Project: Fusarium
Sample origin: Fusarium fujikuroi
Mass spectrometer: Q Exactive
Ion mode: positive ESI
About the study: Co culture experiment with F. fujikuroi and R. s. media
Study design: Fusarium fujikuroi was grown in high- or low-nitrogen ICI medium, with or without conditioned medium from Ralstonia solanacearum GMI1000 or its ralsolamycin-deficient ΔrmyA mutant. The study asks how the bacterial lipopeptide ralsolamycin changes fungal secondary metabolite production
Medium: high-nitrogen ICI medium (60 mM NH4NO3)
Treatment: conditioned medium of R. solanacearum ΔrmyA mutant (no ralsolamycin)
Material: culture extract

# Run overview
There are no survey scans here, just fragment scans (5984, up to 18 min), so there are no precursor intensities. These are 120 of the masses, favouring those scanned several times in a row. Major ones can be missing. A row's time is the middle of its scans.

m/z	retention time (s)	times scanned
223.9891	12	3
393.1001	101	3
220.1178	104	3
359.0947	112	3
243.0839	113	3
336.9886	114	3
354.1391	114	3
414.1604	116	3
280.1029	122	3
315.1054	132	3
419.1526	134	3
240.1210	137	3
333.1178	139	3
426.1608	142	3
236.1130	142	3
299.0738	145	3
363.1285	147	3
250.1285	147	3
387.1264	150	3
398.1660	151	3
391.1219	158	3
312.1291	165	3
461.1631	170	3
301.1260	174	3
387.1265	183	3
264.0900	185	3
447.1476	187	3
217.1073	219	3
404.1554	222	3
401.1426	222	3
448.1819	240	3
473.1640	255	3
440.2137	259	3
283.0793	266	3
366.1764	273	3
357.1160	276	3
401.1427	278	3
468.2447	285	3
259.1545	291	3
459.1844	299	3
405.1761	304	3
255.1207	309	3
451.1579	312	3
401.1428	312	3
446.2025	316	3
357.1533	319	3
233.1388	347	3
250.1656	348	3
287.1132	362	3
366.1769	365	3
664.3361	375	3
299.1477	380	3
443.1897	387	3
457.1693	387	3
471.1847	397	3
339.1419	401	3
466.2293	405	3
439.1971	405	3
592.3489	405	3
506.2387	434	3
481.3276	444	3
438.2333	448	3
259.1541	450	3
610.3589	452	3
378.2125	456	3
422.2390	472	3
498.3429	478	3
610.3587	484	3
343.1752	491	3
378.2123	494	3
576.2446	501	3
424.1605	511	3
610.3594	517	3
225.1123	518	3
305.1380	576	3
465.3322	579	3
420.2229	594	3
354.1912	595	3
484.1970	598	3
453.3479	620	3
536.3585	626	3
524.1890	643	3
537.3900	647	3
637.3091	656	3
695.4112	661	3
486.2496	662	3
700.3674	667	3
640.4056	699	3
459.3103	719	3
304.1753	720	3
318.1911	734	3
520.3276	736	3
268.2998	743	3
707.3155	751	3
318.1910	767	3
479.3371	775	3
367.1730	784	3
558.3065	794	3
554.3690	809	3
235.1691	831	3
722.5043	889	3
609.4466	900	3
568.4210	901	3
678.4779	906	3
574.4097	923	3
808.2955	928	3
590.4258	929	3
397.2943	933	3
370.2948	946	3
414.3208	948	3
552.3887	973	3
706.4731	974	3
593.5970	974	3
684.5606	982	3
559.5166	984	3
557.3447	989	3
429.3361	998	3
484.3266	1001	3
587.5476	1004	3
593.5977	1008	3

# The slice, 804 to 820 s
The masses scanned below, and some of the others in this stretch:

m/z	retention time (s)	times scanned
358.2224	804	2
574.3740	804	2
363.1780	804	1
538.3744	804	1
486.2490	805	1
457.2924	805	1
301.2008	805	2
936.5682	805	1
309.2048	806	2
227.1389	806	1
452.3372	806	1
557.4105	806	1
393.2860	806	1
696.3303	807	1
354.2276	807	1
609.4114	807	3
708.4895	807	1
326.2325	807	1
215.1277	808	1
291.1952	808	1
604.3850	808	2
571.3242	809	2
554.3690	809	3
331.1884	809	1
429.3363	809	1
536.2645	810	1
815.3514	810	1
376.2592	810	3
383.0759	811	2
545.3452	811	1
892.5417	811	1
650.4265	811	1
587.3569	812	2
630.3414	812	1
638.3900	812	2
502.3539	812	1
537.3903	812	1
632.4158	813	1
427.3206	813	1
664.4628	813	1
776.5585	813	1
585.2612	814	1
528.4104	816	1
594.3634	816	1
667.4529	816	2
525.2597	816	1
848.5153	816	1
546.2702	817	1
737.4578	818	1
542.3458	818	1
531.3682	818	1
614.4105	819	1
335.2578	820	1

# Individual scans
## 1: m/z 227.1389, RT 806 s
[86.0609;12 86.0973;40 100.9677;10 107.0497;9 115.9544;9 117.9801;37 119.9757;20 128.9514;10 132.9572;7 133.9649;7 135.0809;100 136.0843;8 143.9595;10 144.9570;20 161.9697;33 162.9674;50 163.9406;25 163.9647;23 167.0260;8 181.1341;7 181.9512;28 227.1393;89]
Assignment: C11H19N2O3+; most likely C11H18N2O3 as [M+H]+. No structure assigned.

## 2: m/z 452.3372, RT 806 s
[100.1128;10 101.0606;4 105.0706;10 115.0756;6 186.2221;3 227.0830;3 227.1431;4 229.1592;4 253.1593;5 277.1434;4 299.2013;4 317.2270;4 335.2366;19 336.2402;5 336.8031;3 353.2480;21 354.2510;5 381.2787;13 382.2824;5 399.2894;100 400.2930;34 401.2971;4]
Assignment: C26H46NO5+; most likely C26H42O5 as [M+NH4]+. No structure assigned.
Peak assignments: 105.0706 C8H9+; 115.0756 C6H11O2+; 229.1592 C16H21O+; 335.2366 C24H31O+; 353.2480 C24H33O2+; 381.2787 C26H37O2+; 399.2894 C26H39O3+

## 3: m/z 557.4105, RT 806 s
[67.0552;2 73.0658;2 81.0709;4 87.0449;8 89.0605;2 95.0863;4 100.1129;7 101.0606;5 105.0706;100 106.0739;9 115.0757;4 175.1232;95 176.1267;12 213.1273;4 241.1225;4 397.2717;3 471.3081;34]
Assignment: By mass alone: 105.0706 C8H9+, 100.1129 C6H14N+, 87.0449 C4H7O2+. No formula scored well. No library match.

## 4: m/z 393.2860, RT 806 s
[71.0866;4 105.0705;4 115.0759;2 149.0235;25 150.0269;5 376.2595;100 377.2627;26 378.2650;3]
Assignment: Ion formula probably C21H37N4O3+.
Peak assignments: 71.0866 C5H11+; 149.0235 C8H5O3+; 376.2595 C21H34N3O3+
Possible structures for C21H33N3O3 [M+NH4]+ (probability): 0.25 CC(C)(C)C(=O)Nc1cc(NC(=O)C(C)(C)C)cc(NC(=O)C(C)(C)C)c1; 0.75 not listed

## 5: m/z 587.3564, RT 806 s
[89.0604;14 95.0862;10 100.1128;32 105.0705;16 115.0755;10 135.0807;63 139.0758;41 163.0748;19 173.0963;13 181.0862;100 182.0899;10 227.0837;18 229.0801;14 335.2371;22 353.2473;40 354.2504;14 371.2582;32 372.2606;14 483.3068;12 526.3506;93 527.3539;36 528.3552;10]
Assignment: Ion formula probably C34H51O8+. Another ion of the same compound would help confirm this.
Peak assignments: 95.0862 C7H11+; 105.0705 C8H9+; 115.0755 C6H11O2+; 135.0807 C9H11O+; 139.0758 C8H11O2+; 173.0963 C12H13O+; 181.0862 C10H13O3+; 335.2371 C24H31O+; 353.2473 C24H33O2+; 371.2582 C24H35O3+

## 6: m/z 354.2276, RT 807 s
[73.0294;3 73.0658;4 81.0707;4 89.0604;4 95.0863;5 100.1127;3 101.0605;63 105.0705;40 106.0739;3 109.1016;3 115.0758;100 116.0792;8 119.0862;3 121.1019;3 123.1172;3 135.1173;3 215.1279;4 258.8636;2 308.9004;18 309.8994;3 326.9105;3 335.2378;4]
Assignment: C19H32NO5+; most likely C19H28O5 as [M+NH4]+. No structure assigned.
Peak assignments: 73.0658 C4H9O+; 95.0863 C7H11+; 101.0605 C5H9O2+; 105.0705 C8H9+; 115.0758 C6H11O2+; 215.1279 C11H19O4+

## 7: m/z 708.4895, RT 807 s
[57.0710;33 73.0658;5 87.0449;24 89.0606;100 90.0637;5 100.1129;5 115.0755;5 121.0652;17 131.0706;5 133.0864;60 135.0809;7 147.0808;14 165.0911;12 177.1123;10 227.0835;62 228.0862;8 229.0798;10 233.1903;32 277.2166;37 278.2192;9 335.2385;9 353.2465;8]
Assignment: [M+NH4]+ of C36H66O12; a weak lead is Octoxynol-11, CC(C)(C)CC(C)(C)c1ccc(OCCOCCOCCOCCOCCOCCOCCOCCOCCOCCOCCO)cc1 or something close to it.
Peak assignments: 57.0710 C4H9+; 73.0658 C4H9O+; 87.0449 C4H7O2+; 89.0606 C4H9O2+; 115.0755 C6H11O2+; 121.0652 C8H9O+; 131.0706 C6H11O3+; 133.0864 C6H13O3+; 135.0809 C9H11O+; 147.0808 C10H11O+; 165.0911 C10H13O2+; 177.1123 C8H17O4+; 233.1903 C16H25O+; 277.2166 C18H29O2+; 335.2385 C24H31O+
Possible structures for C36H66O12 [M+NH4]+ (probability): 0.11 Octoxynol-11, CC(C)(C)CC(C)(C)c1ccc(OCCOCCOCCOCCOCCOCCOCCOCCOCCOCCOCCO)cc1; 0.05 CCCCCCCCc1ccc(OCCOCCOCCOCCOCCOCCOCCOCCOCCOCCOCCO)cc1; 0.84 not listed

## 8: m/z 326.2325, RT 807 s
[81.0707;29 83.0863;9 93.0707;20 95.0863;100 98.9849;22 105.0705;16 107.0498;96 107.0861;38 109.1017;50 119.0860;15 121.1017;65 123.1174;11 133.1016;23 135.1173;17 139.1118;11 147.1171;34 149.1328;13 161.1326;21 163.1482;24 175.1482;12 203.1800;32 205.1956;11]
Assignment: C18H32NO4+; most likely C18H28O4 as [M+NH4]+. No structure assigned.
Peak assignments: 81.0707 C6H9+; 83.0863 C6H11+; 93.0707 C7H9+; 95.0863 C7H11+; 105.0705 C8H9+; 107.0498 C7H7O+; 107.0861 C8H11+; 109.1017 C8H13+; 119.0860 C9H11+; 121.1017 C9H13+; 123.1174 C9H15+; 133.1016 C10H13+; 135.1173 C10H15+; 139.1118 C9H15O+; 147.1171 C11H15+; 149.1328 C11H17+; 161.1326 C12H17+; 163.1482 C12H19+; 175.1482 C13H19+; 203.1800 C15H23+; 205.1956 C15H25+

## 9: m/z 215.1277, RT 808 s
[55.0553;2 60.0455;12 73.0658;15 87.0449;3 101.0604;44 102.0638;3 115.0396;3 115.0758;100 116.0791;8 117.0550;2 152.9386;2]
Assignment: Ion formula probably C11H19O4+.
Peak assignments: 73.0658 C4H9O+; 101.0604 C5H9O2+; 115.0758 C6H11O2+

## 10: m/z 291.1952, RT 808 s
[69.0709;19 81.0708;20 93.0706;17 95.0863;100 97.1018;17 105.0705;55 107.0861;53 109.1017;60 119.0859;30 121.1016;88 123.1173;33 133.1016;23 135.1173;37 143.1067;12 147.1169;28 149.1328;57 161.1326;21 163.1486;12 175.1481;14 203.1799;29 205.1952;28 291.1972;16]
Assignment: Appears at about the same time as scan 8, and together they fit one molecule, C18H28O4, as [M+NH4]+ there and [M+H-H2O]+ here. So this ion is probably C18H27O3+.
Peak assignments: 69.0709 C5H9+; 81.0708 C6H9+; 93.0706 C7H9+; 95.0863 C7H11+; 97.1018 C7H13+; 105.0705 C8H9+; 107.0861 C8H11+; 109.1017 C8H13+; 119.0859 C9H11+; 121.1016 C9H13+; 123.1173 C9H15+; 133.1016 C10H13+; 135.1173 C10H15+; 143.1067 C8H15O2+; 147.1169 C11H15+; 149.1328 C11H17+; 161.1326 C12H17+; 163.1486 C12H19+; 175.1481 C13H19+; 203.1799 C15H23+; 205.1952 C15H25+; 291.1972 C18H27O3+ precursor

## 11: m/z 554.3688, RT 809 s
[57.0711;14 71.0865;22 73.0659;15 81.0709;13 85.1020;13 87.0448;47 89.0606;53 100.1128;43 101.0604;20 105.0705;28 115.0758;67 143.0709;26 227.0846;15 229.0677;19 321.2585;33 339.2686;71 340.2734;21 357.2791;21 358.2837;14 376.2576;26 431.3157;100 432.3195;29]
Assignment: Ion formula probably C30H52NO8+.
Peak assignments: 57.0711 C4H9+; 71.0865 C5H11+; 73.0659 C4H9O+; 81.0709 C6H9+; 85.1020 C6H13+; 87.0448 C4H7O2+; 101.0604 C5H9O2+; 105.0705 C8H9+; 115.0758 C6H11O2+; 357.2791 C24H37O2+; 431.3157 C27H43O4+

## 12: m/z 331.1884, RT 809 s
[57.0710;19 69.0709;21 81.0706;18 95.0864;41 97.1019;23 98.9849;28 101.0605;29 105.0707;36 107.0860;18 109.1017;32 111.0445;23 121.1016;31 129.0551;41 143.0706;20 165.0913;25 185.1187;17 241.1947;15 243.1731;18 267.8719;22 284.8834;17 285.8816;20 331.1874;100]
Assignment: Elutes with scan 8, and together they fit one molecule, C18H28O4, as [M+NH4]+ there and [M+Na]+ here. From this scan alone: Tentative formulas, best first: C20H27O4+ 0.75. Top candidate: [M+H]+ of C20H26O4. Under C20H27O4+: assigned ions: 241.1947 C18H25+, 185.1187 C10H17O3+, 165.0913 C10H13O2+, 129.0551 C6H9O3+, 121.1016 C9H13+, 111.0445 C6H7O2+, 109.1017 C8H13+, 107.0860 C8H11+, 105.0707 C8H9+, 101.0605 C5H9O2+, 97.1019 C7H13+, 95.0864 C7H11+, 81.0706 C6H9+, 69.0709 C5H9+, 57.0710 C4H9+. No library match.

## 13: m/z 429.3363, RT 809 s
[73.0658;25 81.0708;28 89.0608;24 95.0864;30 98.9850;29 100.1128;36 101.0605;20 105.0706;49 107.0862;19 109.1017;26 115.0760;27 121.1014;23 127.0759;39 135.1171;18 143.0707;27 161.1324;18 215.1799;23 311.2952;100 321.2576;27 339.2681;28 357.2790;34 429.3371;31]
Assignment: Composition C28H45O3+; not identified further. Class: Steroids and steroid derivatives.
Peak assignments: 73.0658 C4H9O+; 81.0708 C6H9+; 95.0864 C7H11+; 101.0605 C5H9O2+; 105.0706 C8H9+; 107.0862 C8H11+; 109.1017 C8H13+; 115.0760 C6H11O2+; 121.1014 C9H13+; 127.0759 C7H11O2+; 135.1171 C10H15+; 161.1324 C12H17+; 215.1799 C16H23+; 311.2952 C20H39O2+; 339.2681 C24H35O+; 357.2790 C24H37O2+; 429.3371 C28H45O3+ precursor

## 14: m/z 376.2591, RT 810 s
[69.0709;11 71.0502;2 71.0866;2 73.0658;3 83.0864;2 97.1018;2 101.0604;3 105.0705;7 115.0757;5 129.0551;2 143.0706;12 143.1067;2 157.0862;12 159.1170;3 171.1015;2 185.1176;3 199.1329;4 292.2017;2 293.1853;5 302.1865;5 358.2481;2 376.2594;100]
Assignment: Ion formula probably C21H34N3O3+.
Peak assignments: 69.0709 C5H9+; 71.0502 C4H7O+; 71.0866 C5H11+; 73.0658 C4H9O+; 83.0864 C6H11+; 97.1018 C7H13+; 101.0604 C5H9O2+; 105.0705 C8H9+; 115.0757 C6H11O2+; 129.0551 C6H9O3+; 143.1067 C8H15O2+; 157.0862 C8H13O3+; 159.1170 C12H15+; 171.1015 C9H15O3+; 185.1176 C10H17O3+; 199.1329 C11H19O3+; 292.2017 C16H26N3O2+; 293.1853 C16H25N2O3+; 302.1865 C17H24N3O2+; 358.2481 C21H32N3O2+; 376.2594 C21H34N3O3+ precursor

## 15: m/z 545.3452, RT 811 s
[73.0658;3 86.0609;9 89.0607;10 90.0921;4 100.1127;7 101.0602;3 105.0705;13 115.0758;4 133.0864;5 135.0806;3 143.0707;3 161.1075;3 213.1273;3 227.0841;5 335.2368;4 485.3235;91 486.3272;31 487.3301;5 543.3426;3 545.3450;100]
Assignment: C30H50NaO7+; most likely C30H50O7 as [M+Na]+. No structure assigned. Class: Steroids and steroid derivatives.
Peak assignments: 105.0705 C8H9+; 115.0758 C6H11O2+; 335.2368 C22H32NaO+; 485.3235 C28H46NaO5+; 545.3450 C30H50NaO7+ precursor

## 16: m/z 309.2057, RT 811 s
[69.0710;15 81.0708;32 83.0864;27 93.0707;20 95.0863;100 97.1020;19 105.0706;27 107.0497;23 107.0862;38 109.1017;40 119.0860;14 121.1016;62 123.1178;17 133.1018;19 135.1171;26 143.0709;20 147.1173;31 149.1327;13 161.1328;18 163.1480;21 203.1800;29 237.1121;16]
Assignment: Appears at about the same time as scan 8, and the two masses fit one molecule, C18H28O4, as [M+NH4]+ there and [M+H]+ here. That would make the ion C18H29O4+.
Peak assignments: 69.0710 C5H9+; 81.0708 C6H9+; 83.0864 C6H11+; 93.0707 C7H9+; 95.0863 C7H11+; 97.1020 C7H13+; 105.0706 C8H9+; 107.0497 C7H7O+; 107.0862 C8H11+; 109.1017 C8H13+; 119.0860 C9H11+; 121.1016 C9H13+; 123.1178 C9H15+; 133.1018 C10H13+; 135.1171 C10H15+; 147.1173 C11H15+; 149.1327 C11H17+; 161.1328 C12H17+; 163.1480 C12H19+; 203.1800 C15H23+; 237.1121 C13H17O4+

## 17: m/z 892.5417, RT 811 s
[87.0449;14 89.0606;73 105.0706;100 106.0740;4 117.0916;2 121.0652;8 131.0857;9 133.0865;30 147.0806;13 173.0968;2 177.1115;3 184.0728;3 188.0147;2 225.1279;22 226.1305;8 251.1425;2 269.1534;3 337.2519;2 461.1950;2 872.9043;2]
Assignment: C48H78NO14+; most likely C48H74O14 as [M+NH4]+. No structure assigned.
Peak assignments: 87.0449 C4H7O2+; 105.0706 C8H9+; 121.0652 C8H9O+; 131.0857 C10H11+; 147.0806 C10H11O+; 225.1279 C16H17O+

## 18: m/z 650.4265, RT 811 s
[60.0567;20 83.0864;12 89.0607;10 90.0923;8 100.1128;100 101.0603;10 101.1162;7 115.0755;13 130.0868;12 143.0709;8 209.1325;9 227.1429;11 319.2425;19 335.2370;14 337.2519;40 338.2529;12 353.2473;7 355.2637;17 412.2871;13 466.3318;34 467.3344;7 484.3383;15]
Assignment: By mass alone: 100.1128 C6H14N+, 90.0923 C4H12NO+, 89.0607 C4H9O2+, 83.0864 C6H11+. Tentative formulas, best first: C36H60NO9+ 0.38. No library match.

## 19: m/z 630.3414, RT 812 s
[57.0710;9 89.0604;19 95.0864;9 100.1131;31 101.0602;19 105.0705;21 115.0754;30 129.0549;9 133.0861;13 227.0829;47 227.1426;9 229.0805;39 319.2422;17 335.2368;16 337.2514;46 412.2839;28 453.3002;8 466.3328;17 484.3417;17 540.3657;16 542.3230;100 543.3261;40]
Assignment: By mass alone: 105.0705 C8H9+, 100.1131 C6H14N+, 95.0864 C7H11+, 89.0604 C4H9O2+, 57.0710 C4H9+. Commonly read as 89.0604 (polyethylene glycol unit), though other structures fit. No formula scored well. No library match.

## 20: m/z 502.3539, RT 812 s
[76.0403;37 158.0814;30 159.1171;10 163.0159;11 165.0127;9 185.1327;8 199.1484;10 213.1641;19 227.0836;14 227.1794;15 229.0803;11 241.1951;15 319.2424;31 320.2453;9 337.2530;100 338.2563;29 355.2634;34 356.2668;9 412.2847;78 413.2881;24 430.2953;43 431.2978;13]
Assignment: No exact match. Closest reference: glycocholic acid, CC(CCC(=O)NCC(=O)O)C1CCC2C3C(O)CC4CC(O)CCC4(C)C3CC(O)C12C ([M+H-H2O]+ 448.3057), shifted by +54.0470 (+C4H6). Ion formula C30H48NO5+. The link is tentative.
Peak assignments: 76.0403 C2H6NO2+; 158.0814 C7H12NO3+; 159.1171 C12H15+; 185.1327 C14H17+; 199.1484 C15H19+; 213.1641 C16H21+; 227.1794 C17H23+; 241.1951 C18H25+; 337.2530 C24H33O+; 355.2634 C24H35O2+; 412.2847 C26H38NO3+; 430.2953 C26H40NO4+

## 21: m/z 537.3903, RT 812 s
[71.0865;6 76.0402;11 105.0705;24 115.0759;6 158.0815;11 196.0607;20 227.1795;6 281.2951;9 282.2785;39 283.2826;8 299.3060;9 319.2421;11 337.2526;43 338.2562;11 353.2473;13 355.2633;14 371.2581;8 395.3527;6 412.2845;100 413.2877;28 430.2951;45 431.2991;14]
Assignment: By mass alone: 105.0705 C8H9+, 76.0402 C2H6NO2+, 71.0865 C5H11+. No formula scored well. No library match.

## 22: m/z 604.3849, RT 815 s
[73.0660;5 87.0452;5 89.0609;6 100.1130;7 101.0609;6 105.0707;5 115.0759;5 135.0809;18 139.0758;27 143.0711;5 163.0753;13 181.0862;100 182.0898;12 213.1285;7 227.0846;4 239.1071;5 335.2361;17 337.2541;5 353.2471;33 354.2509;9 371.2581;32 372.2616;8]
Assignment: C34H54NO8+; most likely C34H50O8 as [M+NH4]+. No structure assigned.
Peak assignments: 73.0660 C4H9O+; 87.0452 C4H7O2+; 101.0609 C5H9O2+; 105.0707 C8H9+; 115.0759 C6H11O2+; 135.0809 C9H11O+; 139.0758 C8H11O2+; 163.0753 C10H11O2+; 181.0862 C10H13O3+; 213.1285 C15H17O+; 239.1071 C16H15O2+; 337.2541 C24H33O+; 353.2471 C24H33O2+; 371.2581 C24H35O3+

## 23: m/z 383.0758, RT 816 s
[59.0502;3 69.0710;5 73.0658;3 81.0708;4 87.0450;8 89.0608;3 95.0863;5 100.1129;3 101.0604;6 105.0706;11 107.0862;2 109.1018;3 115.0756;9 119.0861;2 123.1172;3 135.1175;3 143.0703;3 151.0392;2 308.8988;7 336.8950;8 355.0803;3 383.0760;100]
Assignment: By mass alone: 135.1175 C10H15+, 123.1172 C9H15+, 119.0861 C9H11+, 109.1018 C8H13+, 107.0862 C8H11+, 105.0706 C8H9+, 101.0604 C5H9O2+, 100.1129 C6H14N+, 95.0863 C7H11+, 89.0608 C4H9O2+, 87.0450 C4H7O2+, 81.0708 C6H9+, 73.0658 C4H9O+, 69.0710 C5H9+, 59.0502 C3H7O+. Commonly read as 89.0608 (polyethylene glycol unit), though other structures fit. No formula scored well. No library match.

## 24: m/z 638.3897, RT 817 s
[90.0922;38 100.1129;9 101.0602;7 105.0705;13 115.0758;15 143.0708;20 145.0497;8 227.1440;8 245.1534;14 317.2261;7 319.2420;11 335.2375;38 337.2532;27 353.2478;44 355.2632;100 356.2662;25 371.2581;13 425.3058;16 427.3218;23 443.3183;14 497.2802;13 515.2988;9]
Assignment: Ion formula probably C34H56NO10+. Another ion of the same compound would help confirm this.
Peak assignments: 101.0602 C5H9O2+; 105.0705 C8H9+; 115.0758 C6H11O2+; 145.0497 C6H9O4+; 227.1440 C16H19O+; 245.1534 C16H21O2+; 317.2261 C24H29+; 319.2420 C24H31+; 335.2375 C24H31O+; 337.2532 C24H33O+; 353.2478 C24H33O2+; 355.2632 C24H35O2+; 371.2581 C24H35O3+; 425.3058 C28H41O3+; 427.3218 C28H43O3+; 443.3183 C28H43O4+

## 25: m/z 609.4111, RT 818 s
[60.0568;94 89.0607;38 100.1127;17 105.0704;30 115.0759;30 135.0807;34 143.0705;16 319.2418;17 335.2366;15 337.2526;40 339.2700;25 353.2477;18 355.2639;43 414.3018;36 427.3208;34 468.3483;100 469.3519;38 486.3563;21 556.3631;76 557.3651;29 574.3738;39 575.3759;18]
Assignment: C33H57N2O8+; most likely C33H53NO8 as [M+NH4]+. No structure assigned.
Peak assignments: 100.1127 C6H14N+; 105.0704 C8H9+; 115.0759 C6H11O2+; 135.0807 C9H11O+; 319.2418 C24H31+; 339.2700 C24H35O+; 355.2639 C24H35O2+; 414.3018 C26H40NO3+; 468.3483 C30H46NO3+; 556.3631 C33H50NO6+; 574.3738 C33H52NO7+
Possible structures for C33H53NO8 [M+NH4]+ (probability): 0.05 CC(CCC(=O)NCC(=O)O)C1CCC2C3CCC4CC(OC(=O)CCCCCC(=O)O)CCC4(C)C3CC(O)C12C (in silico); 0.05 CC(CCC(=O)NCC(=O)O)C1CCC2C3C(O)CC4CC(OC(=O)CCCCCC(=O)O)CCC4(C)C3CCC12C (in silico); 0.90 not listed

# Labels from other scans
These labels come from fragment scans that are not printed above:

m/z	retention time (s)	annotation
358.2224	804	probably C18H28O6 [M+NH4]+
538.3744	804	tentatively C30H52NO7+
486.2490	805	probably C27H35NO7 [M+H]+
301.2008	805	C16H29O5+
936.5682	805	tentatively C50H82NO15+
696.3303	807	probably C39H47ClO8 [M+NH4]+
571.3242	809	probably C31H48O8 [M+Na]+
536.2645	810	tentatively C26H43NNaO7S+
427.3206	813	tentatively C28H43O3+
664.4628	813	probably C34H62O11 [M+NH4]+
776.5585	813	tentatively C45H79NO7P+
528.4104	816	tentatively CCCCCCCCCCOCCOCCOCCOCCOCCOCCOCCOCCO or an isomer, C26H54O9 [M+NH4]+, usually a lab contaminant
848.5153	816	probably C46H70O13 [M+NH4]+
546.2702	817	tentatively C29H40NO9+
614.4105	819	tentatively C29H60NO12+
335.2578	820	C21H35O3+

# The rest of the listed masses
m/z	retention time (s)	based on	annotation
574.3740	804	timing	probably [M+H-H2O]+ of the molecule that gives 609.4114 (C33H53NO8)
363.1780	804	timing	probably [M+Na]+ of the molecule that gives 358.2224 (C18H28O6)
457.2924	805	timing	probably [M+Na]+ of the molecule that gives 452.3372 (C26H42O5)
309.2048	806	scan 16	probably C18H28O4 [M+H]+
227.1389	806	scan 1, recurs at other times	probably C11H18N2O3 [M+H]+ (perhaps background, or a peak's tail)
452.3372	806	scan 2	probably C26H42O5 [M+NH4]+
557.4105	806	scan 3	not assigned
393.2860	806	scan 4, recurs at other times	tentatively C21H37N4O3+ (perhaps background, or a peak's tail)
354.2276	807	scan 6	probably C19H28O5 [M+NH4]+
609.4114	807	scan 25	probably C33H53NO8 [M+NH4]+
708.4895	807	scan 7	tentatively Octoxynol-11 or an isomer, C36H66O12 [M+NH4]+, usually a lab contaminant
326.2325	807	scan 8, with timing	probably [M+NH4]+ of the molecule that gives 309.2048 (C18H28O4)
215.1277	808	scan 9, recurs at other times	tentatively C11H19O4+ (perhaps background, or a peak's tail)
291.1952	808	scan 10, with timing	probably [M+H-H2O]+ of the molecule that gives 309.2048 (C18H28O4)
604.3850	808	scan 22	probably C34H50O8 [M+NH4]+
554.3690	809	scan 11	tentatively C30H52NO8+
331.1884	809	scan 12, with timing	probably [M+Na]+ of the molecule that gives 309.2048 (C18H28O4)
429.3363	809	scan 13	C28H45O3+
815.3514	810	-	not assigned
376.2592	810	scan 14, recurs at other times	tentatively C21H34N3O3+ (perhaps background, or a peak's tail)
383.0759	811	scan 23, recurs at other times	not assigned (perhaps background, or a peak's tail)
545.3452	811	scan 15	probably C30H50O7 [M+Na]+
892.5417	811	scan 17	probably C48H74O14 [M+NH4]+
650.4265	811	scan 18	not assigned
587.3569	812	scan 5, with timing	probably [M+H]+ of the molecule that gives 604.3850 (C34H50O8)
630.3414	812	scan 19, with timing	probably [M+K]+ of the molecule that gives 609.4114 (C33H53NO8)
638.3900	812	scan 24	tentatively C34H56NO10+
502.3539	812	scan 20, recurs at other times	C30H48NO5+ (perhaps background, or a peak's tail)
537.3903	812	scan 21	not assigned
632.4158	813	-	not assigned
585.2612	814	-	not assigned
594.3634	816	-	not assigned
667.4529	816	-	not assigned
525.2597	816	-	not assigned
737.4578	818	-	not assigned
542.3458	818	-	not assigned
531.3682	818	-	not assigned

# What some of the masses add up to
- At 804 s, 2 masses probably come from one molecule, C18H28O6: 358.2224 [M+NH4]+ and 363.1780 [M+Na]+.
- At 806 s, 4 masses probably come from one molecule, C18H28O4: 309.2048 [M+H]+, 331.1884 [M+Na]+, 326.2325 [M+NH4]+ and 291.1952 [M+H-H2O]+.
- At 806 s, 2 masses probably come from one molecule, C26H42O5: 452.3372 [M+NH4]+ and 457.2924 [M+Na]+.
- At 807 s, 3 masses probably come from one molecule, C33H53NO8: 609.4114 [M+NH4]+, 630.3414 [M+K]+ and 574.3740 [M+H-H2O]+.
- At 808 s, 2 masses probably come from one molecule, C34H50O8: 604.3850 [M+NH4]+ and 587.3569 [M+H]+.